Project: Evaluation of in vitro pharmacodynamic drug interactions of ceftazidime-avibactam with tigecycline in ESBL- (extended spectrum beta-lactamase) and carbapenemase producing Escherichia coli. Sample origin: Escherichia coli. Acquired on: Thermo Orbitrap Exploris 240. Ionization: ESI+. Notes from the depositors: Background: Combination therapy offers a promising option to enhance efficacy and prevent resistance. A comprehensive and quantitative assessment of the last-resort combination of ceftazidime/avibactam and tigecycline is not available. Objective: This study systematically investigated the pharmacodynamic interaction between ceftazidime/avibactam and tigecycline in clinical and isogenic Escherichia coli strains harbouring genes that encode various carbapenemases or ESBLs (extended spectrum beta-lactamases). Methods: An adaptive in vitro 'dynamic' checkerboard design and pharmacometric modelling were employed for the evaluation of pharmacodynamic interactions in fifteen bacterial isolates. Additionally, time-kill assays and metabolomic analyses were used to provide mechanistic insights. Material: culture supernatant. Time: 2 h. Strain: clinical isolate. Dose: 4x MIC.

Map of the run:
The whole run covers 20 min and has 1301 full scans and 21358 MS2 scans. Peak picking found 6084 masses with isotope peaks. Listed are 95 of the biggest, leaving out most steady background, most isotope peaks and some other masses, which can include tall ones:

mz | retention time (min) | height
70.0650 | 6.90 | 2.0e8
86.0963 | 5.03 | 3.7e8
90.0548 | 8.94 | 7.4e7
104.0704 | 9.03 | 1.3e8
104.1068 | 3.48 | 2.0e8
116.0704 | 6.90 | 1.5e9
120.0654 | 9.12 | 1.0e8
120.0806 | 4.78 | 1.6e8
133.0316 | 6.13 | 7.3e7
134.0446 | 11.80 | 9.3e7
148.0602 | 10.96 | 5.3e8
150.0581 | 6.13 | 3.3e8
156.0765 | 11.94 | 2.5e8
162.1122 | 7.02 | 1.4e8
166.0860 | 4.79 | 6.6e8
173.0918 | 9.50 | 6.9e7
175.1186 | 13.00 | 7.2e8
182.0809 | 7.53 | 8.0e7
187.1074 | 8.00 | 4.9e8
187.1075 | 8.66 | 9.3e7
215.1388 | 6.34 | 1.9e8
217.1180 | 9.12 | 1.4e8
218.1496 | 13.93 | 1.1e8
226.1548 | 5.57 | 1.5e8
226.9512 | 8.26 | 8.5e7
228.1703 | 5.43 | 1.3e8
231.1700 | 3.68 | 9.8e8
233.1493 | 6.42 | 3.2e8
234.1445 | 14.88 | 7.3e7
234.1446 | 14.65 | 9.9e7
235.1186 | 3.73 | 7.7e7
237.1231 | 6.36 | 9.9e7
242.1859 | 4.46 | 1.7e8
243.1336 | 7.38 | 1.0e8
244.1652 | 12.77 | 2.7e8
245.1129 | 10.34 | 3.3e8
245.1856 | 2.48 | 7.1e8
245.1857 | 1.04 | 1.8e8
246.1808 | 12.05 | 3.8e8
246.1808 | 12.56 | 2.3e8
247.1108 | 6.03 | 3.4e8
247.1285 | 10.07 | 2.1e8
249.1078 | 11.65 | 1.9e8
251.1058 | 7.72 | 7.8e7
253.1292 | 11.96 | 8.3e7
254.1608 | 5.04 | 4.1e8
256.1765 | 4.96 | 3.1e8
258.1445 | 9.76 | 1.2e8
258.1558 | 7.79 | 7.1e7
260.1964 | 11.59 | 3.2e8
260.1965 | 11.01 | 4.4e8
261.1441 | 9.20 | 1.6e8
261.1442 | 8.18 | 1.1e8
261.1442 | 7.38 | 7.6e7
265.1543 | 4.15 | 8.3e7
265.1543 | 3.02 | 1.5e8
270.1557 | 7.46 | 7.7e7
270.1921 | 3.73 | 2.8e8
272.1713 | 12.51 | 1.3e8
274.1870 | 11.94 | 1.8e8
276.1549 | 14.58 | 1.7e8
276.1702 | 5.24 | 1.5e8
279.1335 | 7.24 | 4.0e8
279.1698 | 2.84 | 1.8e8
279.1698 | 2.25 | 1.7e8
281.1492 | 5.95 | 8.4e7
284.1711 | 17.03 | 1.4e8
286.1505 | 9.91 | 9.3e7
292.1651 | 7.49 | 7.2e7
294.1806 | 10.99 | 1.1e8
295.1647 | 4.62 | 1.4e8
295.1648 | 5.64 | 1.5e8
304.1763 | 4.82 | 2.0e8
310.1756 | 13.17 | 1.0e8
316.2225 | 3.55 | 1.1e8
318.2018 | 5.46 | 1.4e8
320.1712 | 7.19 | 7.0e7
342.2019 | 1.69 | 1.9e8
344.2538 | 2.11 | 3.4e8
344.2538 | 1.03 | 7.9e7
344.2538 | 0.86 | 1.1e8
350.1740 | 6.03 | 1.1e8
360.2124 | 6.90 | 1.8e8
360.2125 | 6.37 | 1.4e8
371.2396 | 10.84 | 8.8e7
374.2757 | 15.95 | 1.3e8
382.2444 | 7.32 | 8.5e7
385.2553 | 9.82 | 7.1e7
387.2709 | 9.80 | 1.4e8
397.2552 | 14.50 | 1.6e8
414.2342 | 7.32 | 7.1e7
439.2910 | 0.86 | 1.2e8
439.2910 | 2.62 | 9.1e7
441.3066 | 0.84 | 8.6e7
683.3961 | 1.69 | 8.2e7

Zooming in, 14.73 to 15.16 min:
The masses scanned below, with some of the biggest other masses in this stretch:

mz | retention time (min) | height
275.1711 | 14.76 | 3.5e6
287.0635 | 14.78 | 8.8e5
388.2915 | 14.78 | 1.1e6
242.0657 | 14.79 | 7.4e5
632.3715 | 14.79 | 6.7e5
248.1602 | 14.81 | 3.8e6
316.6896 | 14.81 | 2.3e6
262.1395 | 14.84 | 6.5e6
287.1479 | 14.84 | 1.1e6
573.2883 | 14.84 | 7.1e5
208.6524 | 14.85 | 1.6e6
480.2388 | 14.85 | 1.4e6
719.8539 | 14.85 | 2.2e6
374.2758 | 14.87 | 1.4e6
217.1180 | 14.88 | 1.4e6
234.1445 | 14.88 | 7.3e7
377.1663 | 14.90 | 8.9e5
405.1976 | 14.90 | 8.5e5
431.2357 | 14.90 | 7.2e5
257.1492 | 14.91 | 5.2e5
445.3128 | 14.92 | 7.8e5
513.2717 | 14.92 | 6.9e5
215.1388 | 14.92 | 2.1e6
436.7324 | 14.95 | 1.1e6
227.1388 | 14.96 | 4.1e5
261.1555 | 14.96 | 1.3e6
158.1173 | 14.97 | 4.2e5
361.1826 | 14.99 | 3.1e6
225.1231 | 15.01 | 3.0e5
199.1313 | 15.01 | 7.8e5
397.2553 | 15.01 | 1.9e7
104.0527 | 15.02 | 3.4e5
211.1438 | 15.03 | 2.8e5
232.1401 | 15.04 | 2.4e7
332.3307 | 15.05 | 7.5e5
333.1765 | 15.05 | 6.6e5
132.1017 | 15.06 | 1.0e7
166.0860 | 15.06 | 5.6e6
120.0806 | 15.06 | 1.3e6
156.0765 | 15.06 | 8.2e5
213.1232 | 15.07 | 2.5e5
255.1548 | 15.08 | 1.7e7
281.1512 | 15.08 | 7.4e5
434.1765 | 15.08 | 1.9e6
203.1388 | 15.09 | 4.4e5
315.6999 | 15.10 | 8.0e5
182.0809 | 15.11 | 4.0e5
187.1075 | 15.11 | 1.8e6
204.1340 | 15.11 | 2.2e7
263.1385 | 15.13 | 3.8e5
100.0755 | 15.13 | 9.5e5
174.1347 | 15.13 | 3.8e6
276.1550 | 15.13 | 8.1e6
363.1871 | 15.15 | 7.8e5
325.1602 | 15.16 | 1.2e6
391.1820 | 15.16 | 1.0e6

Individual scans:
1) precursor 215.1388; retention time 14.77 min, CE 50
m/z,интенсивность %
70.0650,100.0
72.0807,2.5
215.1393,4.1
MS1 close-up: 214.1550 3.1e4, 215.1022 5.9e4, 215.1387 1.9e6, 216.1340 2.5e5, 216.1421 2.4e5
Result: Likely H-Pro-Val-OH, CC(C)C(NC(=O)C1CCCN1)C(=O)O or a close isomer (C10H18N2O3, [M+H]+).
Annotated peaks:
- 215.1393 = C10H19N2O3+ precursor
- 70.0650 = C4H8N+ loss of C6H11NO3

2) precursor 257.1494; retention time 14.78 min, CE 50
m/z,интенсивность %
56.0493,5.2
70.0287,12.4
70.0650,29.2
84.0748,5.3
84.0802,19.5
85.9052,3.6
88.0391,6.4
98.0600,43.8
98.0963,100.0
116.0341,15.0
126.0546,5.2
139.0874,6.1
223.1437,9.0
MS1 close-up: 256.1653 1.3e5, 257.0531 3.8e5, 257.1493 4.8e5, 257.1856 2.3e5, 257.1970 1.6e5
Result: Likely formula C12H20N2O4 ([M+H]+, ion C12H21N2O4+). Class: Carboxylic acids and derivatives. The spectrum may be mixed.
Annotated peaks:
- 139.0874 = C7H11N2O+ loss of C5H10O3
- 126.0546 = C6H8NO2+ loss of C6H13NO2
- 116.0341 = C4H6NO3+ loss of C8H15NO
- 98.0963 = C6H12N+ loss of C6H9NO4
- 98.0600 = C5H8NO+ loss of C7H13NO3
- 88.0391 = C3H6NO2+ loss of C9H15NO2
- 84.0802 = C5H10N+ loss of C7H11NO4
- 70.0650 = C4H8N+ loss of C8H13NO4
- 70.0287 = C3H4NO+ loss of C9H17NO3
- 56.0493 = C3H6N+
Structure candidates for C12H20N2O4 [M+H]+, most likely first:
- CCC(C)C(NC(=O)CN1CCCC1=O)C(=O)O (10%)
- CC(C)CC(NC(=O)C1CCCN1C=O)C(=O)O (in silico) (6%)
- CCC(C)C(NC(=O)C1CCCN1C=O)C(=O)O (in silico) (5%)
- CC(C)CC(NC(=O)CN1CCCC1=O)C(=O)O (3%)
- other (76%)

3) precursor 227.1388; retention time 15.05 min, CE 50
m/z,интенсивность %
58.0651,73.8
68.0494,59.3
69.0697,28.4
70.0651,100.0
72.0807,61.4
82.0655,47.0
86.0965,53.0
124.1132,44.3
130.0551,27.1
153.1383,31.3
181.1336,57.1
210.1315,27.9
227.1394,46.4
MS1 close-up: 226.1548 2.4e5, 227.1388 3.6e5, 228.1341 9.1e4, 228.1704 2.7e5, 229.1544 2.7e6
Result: Likely formula C11H18N2O3 ([M+H]+, ion C11H19N2O3+). Class: Carboxylic acids and derivatives.
Annotated peaks:
- 227.1394 = C11H19N2O3+ precursor
- 181.1336 = C10H17N2O+ loss of CH2O2
- 153.1383 = C9H17N2+ loss of C2H2O3
- 86.0965 = C5H12N+ loss of C6H7NO3
- 82.0655 = C5H8N+ loss of C6H11NO3
- 72.0807 = C4H10N+ loss of C7H9NO3
- 70.0651 = C4H8N+ loss of C7H11NO3
- 69.0697 = C5H9+ loss of C6H10N2O3
- 68.0494 = C4H6N+ loss of C7H13NO3
- 58.0651 = C3H8N+ loss of C8H11NO3
Structure candidates for C11H18N2O3 [M+H]+, most likely first:
- cyclo(L-Leu-L-4-Hyp), CC(C)CC1NC(=O)C2CC(O)CN2C1=O (12%)
- CC(C)CC1NC(=O)C2C(O)CCN2C1=O (10%)
- CCC(C)C1NC(=O)C2C(O)CCN2C1=O (7%)
- CCC(C)C1NC(=O)C2CCC(O)N2C1=O (4%)
- Staphyloamide A, CCC(C)C1NC(=O)C2(O)CCCN2C1=O (4%)
- other (63%)

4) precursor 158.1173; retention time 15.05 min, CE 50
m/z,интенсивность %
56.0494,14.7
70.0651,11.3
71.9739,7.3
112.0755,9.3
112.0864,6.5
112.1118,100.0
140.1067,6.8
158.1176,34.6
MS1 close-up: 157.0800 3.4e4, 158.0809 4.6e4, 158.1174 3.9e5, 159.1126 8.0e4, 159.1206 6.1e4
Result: Likely formula C8H15NO2 ([M+H]+, ion C8H16NO2+).
Annotated peaks:
- 158.1176 = C8H16NO2+ precursor
- 140.1067 = C8H14NO+ loss of H2O
- 112.1118 = C7H14N+ loss of CH2O2
- 112.0755 = C6H10NO+ loss of C2H6O
- 70.0651 = C4H8N+ loss of C4H8O2
- 56.0494 = C3H6N+ loss of C5H10O2

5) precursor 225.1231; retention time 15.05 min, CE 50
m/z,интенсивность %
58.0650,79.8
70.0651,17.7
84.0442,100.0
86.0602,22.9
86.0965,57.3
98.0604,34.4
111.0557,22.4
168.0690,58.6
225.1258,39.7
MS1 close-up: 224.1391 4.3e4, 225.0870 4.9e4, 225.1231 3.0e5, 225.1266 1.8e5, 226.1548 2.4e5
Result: Ion formula C11H17N2O3+; adduct and structure open.
Annotated peaks:
- 111.0557 = C5H7N2O+ loss of C6H10O2
- 98.0604 = C5H8NO+ loss of C6H9NO2
- 86.0965 = C5H12N+ loss of C6H5NO3
- 86.0602 = C4H8NO+ loss of C7H9NO2
- 84.0442 = C4H6NO+ loss of C7H11NO2
- 70.0651 = C4H8N+ loss of C7H9NO3
- 58.0650 = C3H8N+ loss of C8H9NO3

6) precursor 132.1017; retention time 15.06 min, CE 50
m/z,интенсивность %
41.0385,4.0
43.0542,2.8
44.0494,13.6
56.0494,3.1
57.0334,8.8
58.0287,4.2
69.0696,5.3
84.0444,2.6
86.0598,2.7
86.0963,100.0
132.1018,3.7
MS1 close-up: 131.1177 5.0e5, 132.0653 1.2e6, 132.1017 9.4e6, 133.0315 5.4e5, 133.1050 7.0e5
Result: C6H13NO2, [M+H]+: Leucine or an isomer (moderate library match). CC(C)CC(N)C(=O)O Could also be Norleucine (CCCCC(N)C(=O)O).
Annotated peaks:
- 132.1018 = C6H14NO2+ precursor
- 86.0963 = C5H12N+ loss of CH2O2
- 69.0696 = C5H9+ loss of CH5NO2
- 44.0494 = C2H6N+ loss of C4H8O2
- 43.0542 = C3H7+ loss of C3H7NO2
- 41.0385 = C3H5+ loss of C3H9NO2

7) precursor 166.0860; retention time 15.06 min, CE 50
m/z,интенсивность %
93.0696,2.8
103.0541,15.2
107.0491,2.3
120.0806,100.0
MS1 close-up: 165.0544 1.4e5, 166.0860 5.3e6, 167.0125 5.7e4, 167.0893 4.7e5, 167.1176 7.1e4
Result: Neutral formula C9H11NO2 ([M+H]+); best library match Phenylalanine, SMILES NC(Cc1ccccc1)C(=O)O.
Annotated peaks:
- 120.0806 = C8H10N+ loss of CH2O2
- 107.0491 = C7H7O+ loss of C2H5NO
- 103.0541 = C8H7+ loss of CH5NO2
- 93.0696 = C7H9+ loss of C2H3NO2

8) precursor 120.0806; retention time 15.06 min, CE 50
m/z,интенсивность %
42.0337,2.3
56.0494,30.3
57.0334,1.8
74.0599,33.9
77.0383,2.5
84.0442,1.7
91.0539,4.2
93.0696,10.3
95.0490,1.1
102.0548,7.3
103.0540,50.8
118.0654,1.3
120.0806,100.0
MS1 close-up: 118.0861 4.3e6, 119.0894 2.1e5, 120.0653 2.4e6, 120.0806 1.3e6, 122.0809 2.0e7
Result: Ion formula C8H10N+; adduct and structure open. Possibly formed in the source.
Annotated peaks:
- 120.0806 = C8H10N+ precursor
- 103.0540 = C8H7+ loss of NH3
- 93.0696 = C7H9+ loss of HCN
- 91.0539 = C7H7+ loss of CH3N
- 77.0383 = C6H5+ loss of C2H5N
- 56.0494 = C3H6N+ loss of C5H4
- 42.0337 = C2H4N+ loss of C6H6

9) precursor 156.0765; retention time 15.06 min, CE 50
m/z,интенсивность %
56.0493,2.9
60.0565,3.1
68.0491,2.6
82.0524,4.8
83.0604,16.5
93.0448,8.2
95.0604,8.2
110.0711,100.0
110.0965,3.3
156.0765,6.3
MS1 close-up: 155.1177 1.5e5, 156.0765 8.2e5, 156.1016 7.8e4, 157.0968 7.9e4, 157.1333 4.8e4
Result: histidine, C6H9N3O2, [M+H]+, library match (level 2). SMILES NC(Cc1cnc[nH]1)C(=O)O. Class: Organic acids and derivatives / Carboxylic acids and derivatives.
Annotated peaks:
- 156.0765 = C6H10N3O2+ precursor
- 110.0711 = C5H8N3+ histidine immonium
- 95.0604 = C5H7N2+ loss of CH3NO2
- 93.0448 = C5H5N2+ loss of CH5NO2
- 83.0604 = C4H7N2+ (*Cc1cnc[nH]1)
- 68.0491 = C4H6N+ loss of C2H4N2O2
- 56.0493 = C3H6N+ loss of C3H4N2O2

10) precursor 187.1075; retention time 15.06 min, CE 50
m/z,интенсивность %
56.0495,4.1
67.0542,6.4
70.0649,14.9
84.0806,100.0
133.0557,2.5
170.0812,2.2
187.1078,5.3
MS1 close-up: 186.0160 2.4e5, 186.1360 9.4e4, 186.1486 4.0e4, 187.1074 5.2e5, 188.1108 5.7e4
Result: Ion formula C8H15N2O3+; adduct and structure open. Class: Carboxylic acids and derivatives.
Annotated peaks:
- 187.1078 = C8H15N2O3+ precursor
- 84.0806 = C5H10N+ loss of C3H5NO3
- 70.0649 = C4H8N+ loss of C4H7NO3
- 67.0542 = C5H7+ loss of C3H8N2O3
- 56.0495 = C3H6N+ loss of C5H9NO3

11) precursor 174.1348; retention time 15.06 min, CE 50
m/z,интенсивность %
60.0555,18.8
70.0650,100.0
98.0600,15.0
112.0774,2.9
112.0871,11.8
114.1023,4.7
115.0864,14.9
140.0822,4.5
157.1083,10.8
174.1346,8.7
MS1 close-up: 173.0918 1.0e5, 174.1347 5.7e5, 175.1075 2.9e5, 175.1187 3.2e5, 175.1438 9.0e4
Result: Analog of Arginine (N=C(N)NCCCC(N)C(=O)O); mass difference -0.9840, +HN -O. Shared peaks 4, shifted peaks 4. Ion C6H16N5O+, neutral C6H15N5O. Reads as O replaced by NH (such as acid to amide). The scaffold is a hypothesis.
Annotated peaks:
- 174.1346 = C6H16N5O+ precursor
- 157.1083 = C6H13N4O+ loss of NH3
- 115.0864 = C5H11N2O+ loss of CH5N3
- 114.1023 = C5H12N3+ loss of CH4N2O
- 112.0871 = C5H10N3+ loss of CH6N2O
- 70.0650 = C4H8N+ loss of C2H8N4O

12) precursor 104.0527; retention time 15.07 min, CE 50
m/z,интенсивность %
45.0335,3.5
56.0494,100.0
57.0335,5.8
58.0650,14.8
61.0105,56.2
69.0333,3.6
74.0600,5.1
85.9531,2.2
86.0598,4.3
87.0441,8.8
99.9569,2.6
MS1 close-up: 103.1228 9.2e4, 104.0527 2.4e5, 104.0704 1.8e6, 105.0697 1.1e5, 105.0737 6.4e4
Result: Ion formula C4H10NS+; adduct and structure open. Possibly formed in the source.
Annotated peaks:
- 61.0105 = C2H5S+ loss of C2H5N
- 58.0650 = C3H8N+ loss of CH2S
- 56.0494 = C3H6N+ loss of CH4S

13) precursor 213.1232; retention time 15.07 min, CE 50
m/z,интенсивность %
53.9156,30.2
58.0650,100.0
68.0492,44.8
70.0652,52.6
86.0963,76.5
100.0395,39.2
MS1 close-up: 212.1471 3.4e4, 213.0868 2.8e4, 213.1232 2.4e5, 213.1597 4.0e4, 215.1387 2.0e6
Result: Ion formula C10H17N2O3+; adduct and structure open.
Annotated peaks:
- 100.0395 = C4H6NO2+ loss of C6H11NO
- 86.0963 = C5H12N+ loss of C5H5NO3
- 70.0652 = C4H8N+ loss of C6H9NO3
- 68.0492 = C4H6N+ loss of C6H11NO3
- 58.0650 = C3H8N+ loss of C7H9NO3

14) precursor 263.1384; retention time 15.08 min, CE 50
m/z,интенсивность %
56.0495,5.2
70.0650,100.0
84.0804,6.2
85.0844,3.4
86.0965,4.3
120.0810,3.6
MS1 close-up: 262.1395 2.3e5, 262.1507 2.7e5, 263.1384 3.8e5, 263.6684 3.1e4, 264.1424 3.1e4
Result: Ion formula C14H19N2O3+; adduct and structure open.
Annotated peaks:
- 86.0965 = C5H12N+ loss of C9H7NO3
- 84.0804 = C5H10N+ loss of C9H9NO3
- 70.0650 = C4H8N+ loss of C10H11NO3
- 56.0495 = C3H6N+

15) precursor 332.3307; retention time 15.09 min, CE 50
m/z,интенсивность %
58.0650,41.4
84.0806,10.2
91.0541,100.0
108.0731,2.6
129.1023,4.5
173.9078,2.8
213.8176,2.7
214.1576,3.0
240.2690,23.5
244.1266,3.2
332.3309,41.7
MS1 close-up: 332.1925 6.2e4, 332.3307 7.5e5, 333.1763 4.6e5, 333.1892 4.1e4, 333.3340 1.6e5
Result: [M]+ of C23H42N: Benzyl-dimethyl-tetradecylammonium, CCCCCCCCCCCCCC[N+](C)(C)Cc1ccccc1, or an isomer much like it. Class: Benzene and substituted derivatives.
Annotated peaks:
- 332.3309 = C23H42N+ precursor
- 240.2690 = C16H34N+ loss of C7H8
- 91.0541 = C7H7+
- 84.0806 = C5H10N+
- 58.0650 = C3H8N+

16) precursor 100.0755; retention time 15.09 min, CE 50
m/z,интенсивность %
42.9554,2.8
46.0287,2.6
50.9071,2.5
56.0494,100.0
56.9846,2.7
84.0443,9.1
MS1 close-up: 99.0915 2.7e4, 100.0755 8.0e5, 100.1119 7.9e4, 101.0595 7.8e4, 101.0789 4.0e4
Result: Ion formula C5H10NO+; adduct and structure open.
Annotated peaks:
- 84.0443 = C4H6NO+ loss of CH4
- 56.0494 = C3H6N+ loss of C2H4O

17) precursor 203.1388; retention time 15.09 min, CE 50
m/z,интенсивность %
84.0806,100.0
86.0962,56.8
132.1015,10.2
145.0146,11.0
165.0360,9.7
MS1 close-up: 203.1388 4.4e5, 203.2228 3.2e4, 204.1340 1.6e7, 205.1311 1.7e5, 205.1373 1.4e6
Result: Ion formula C9H19N2O3+; adduct and structure open.
Annotated peaks:
- 132.1015 = C6H14NO2+ loss of C3H5NO
- 86.0962 = C5H12N+ loss of C4H7NO3
- 84.0806 = C5H10N+ loss of C4H9NO3
Structure candidates for C9H18N2O3 [M+H]+, most likely first:
- Ala-Ile, CCC(C)C(NC(=O)C(C)N)C(=O)O (42%)
- Ala-Leu, CC(C)CC(NC(=O)C(C)N)C(=O)O (6%)
- H-ile-ala-oh, CCC(C)C(N)C(=O)NC(C)C(=O)O (4%)
- other (48%)

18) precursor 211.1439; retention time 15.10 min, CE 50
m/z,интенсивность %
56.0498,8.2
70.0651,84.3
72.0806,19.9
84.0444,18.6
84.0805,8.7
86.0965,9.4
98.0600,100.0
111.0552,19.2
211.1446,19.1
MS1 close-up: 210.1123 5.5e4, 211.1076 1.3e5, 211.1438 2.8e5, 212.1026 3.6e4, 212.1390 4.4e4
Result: Ion formula C11H19N2O2+; adduct and structure open.
Annotated peaks:
- 211.1446 = C11H19N2O2+ precursor
- 111.0552 = C5H7N2O+ loss of C6H12O
- 98.0600 = C5H8NO+ loss of C6H11NO
- 86.0965 = C5H12N+ loss of C6H7NO2
- 84.0805 = C5H10N+ loss of C6H9NO2
- 84.0444 = C4H6NO+ loss of C7H13NO
- 72.0806 = C4H10N+ loss of C7H9NO2
- 70.0651 = C4H8N+ loss of C7H11NO2
- 56.0498 = C3H6N+ loss of C8H13NO2

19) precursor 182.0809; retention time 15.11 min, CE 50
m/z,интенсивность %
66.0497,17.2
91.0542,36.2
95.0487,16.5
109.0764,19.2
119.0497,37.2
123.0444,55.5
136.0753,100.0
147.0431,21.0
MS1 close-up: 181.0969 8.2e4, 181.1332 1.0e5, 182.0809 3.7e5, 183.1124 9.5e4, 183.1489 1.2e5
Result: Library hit: Tyrosine; C9H11NO3; [M+H]+; NC(Cc1ccc(O)cc1)C(=O)O.
Annotated peaks:
- 147.0431 = C9H7O2+ loss of H2O + NH3
- 136.0753 = C8H10NO+ tyrosine immonium
- 123.0444 = C7H7O2+ loss of C2H5NO
- 119.0497 = C8H7O+ loss of CH5NO2
- 95.0487 = C6H7O+ (*c1ccc(O)cc1)
- 91.0542 = C7H7+ benzyl/tropylium

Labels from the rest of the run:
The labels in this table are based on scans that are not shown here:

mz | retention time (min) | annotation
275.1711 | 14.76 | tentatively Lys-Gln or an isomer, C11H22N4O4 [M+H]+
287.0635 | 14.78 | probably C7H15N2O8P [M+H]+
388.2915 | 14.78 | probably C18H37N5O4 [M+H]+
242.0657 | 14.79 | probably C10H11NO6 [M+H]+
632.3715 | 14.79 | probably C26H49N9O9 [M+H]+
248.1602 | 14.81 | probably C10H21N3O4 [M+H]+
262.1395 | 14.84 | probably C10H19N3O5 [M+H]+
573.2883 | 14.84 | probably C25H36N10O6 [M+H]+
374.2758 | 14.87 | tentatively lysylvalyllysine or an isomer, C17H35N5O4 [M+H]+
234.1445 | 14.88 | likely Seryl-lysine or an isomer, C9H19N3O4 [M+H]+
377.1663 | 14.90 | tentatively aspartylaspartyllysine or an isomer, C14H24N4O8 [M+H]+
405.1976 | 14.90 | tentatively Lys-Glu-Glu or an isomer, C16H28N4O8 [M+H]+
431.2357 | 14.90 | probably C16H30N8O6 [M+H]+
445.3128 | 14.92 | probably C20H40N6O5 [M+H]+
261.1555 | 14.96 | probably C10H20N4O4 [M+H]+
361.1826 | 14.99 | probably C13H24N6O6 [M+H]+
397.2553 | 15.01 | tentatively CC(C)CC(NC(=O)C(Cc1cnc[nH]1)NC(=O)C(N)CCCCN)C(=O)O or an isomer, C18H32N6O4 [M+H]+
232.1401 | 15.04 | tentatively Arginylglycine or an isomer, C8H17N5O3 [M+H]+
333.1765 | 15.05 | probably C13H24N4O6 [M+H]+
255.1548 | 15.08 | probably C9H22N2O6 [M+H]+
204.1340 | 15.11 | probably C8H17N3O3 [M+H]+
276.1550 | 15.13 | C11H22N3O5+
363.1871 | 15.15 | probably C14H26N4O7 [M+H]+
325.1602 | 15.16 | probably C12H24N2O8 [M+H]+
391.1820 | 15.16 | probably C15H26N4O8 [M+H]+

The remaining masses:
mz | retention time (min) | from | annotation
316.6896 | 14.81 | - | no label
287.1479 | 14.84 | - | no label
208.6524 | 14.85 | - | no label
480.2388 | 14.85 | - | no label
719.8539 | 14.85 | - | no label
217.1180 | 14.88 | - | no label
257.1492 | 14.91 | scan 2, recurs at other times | probably C12H20N2O4 [M+H]+ (the spectrum may be mixed) (perhaps background, or a peak's tail)
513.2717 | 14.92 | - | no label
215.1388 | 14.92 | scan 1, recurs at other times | likely H-Pro-Val-OH or an isomer, C10H18N2O3 [M+H]+ (perhaps background, or a peak's tail)
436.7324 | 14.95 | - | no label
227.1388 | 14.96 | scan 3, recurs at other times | probably C11H18N2O3 [M+H]+ (perhaps background, or a peak's tail)
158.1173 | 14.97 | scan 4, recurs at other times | probably C8H15NO2 [M+H]+ (perhaps background, or a peak's tail)
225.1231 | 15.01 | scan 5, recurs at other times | C11H17N2O3+ (perhaps background, or a peak's tail)
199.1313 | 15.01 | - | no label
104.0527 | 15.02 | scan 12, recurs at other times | C4H10NS+ (perhaps background, or a peak's tail)
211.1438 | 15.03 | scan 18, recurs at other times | C11H19N2O2+ (perhaps background, or a peak's tail)
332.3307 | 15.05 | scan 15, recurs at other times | Benzyl-dimethyl-tetradecylammonium or an isomer, C23H42N [M]+, usually a lab contaminant (perhaps background, or a peak's tail)
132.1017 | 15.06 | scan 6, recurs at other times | tentatively Leucine or an isomer, C6H13NO2 [M+H]+ (perhaps background, or a peak's tail)
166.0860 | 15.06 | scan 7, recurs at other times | putatively Phenylalanine, C9H11NO2 [M+H]+ (perhaps background, or a peak's tail)
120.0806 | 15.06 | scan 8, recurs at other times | C8H10N+ (perhaps background, or a peak's tail)
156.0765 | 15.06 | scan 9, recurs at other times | putatively histidine, C6H9N3O2 [M+H]+ (perhaps background, or a peak's tail)
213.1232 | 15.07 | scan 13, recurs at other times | C10H17N2O3+ (perhaps background, or a peak's tail)
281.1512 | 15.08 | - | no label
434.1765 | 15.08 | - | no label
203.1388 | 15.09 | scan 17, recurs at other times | C9H19N2O3+ (perhaps background, or a peak's tail)
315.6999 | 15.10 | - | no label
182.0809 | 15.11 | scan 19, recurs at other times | putatively Tyrosine, C9H11NO3 [M+H]+ (perhaps background, or a peak's tail)
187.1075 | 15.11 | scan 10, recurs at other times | C8H15N2O3+ (perhaps background, or a peak's tail)
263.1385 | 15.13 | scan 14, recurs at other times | C14H19N2O3+ (perhaps background, or a peak's tail)
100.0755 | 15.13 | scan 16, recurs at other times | C5H10NO+ (perhaps background, or a peak's tail)
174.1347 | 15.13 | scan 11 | C6H16N5O+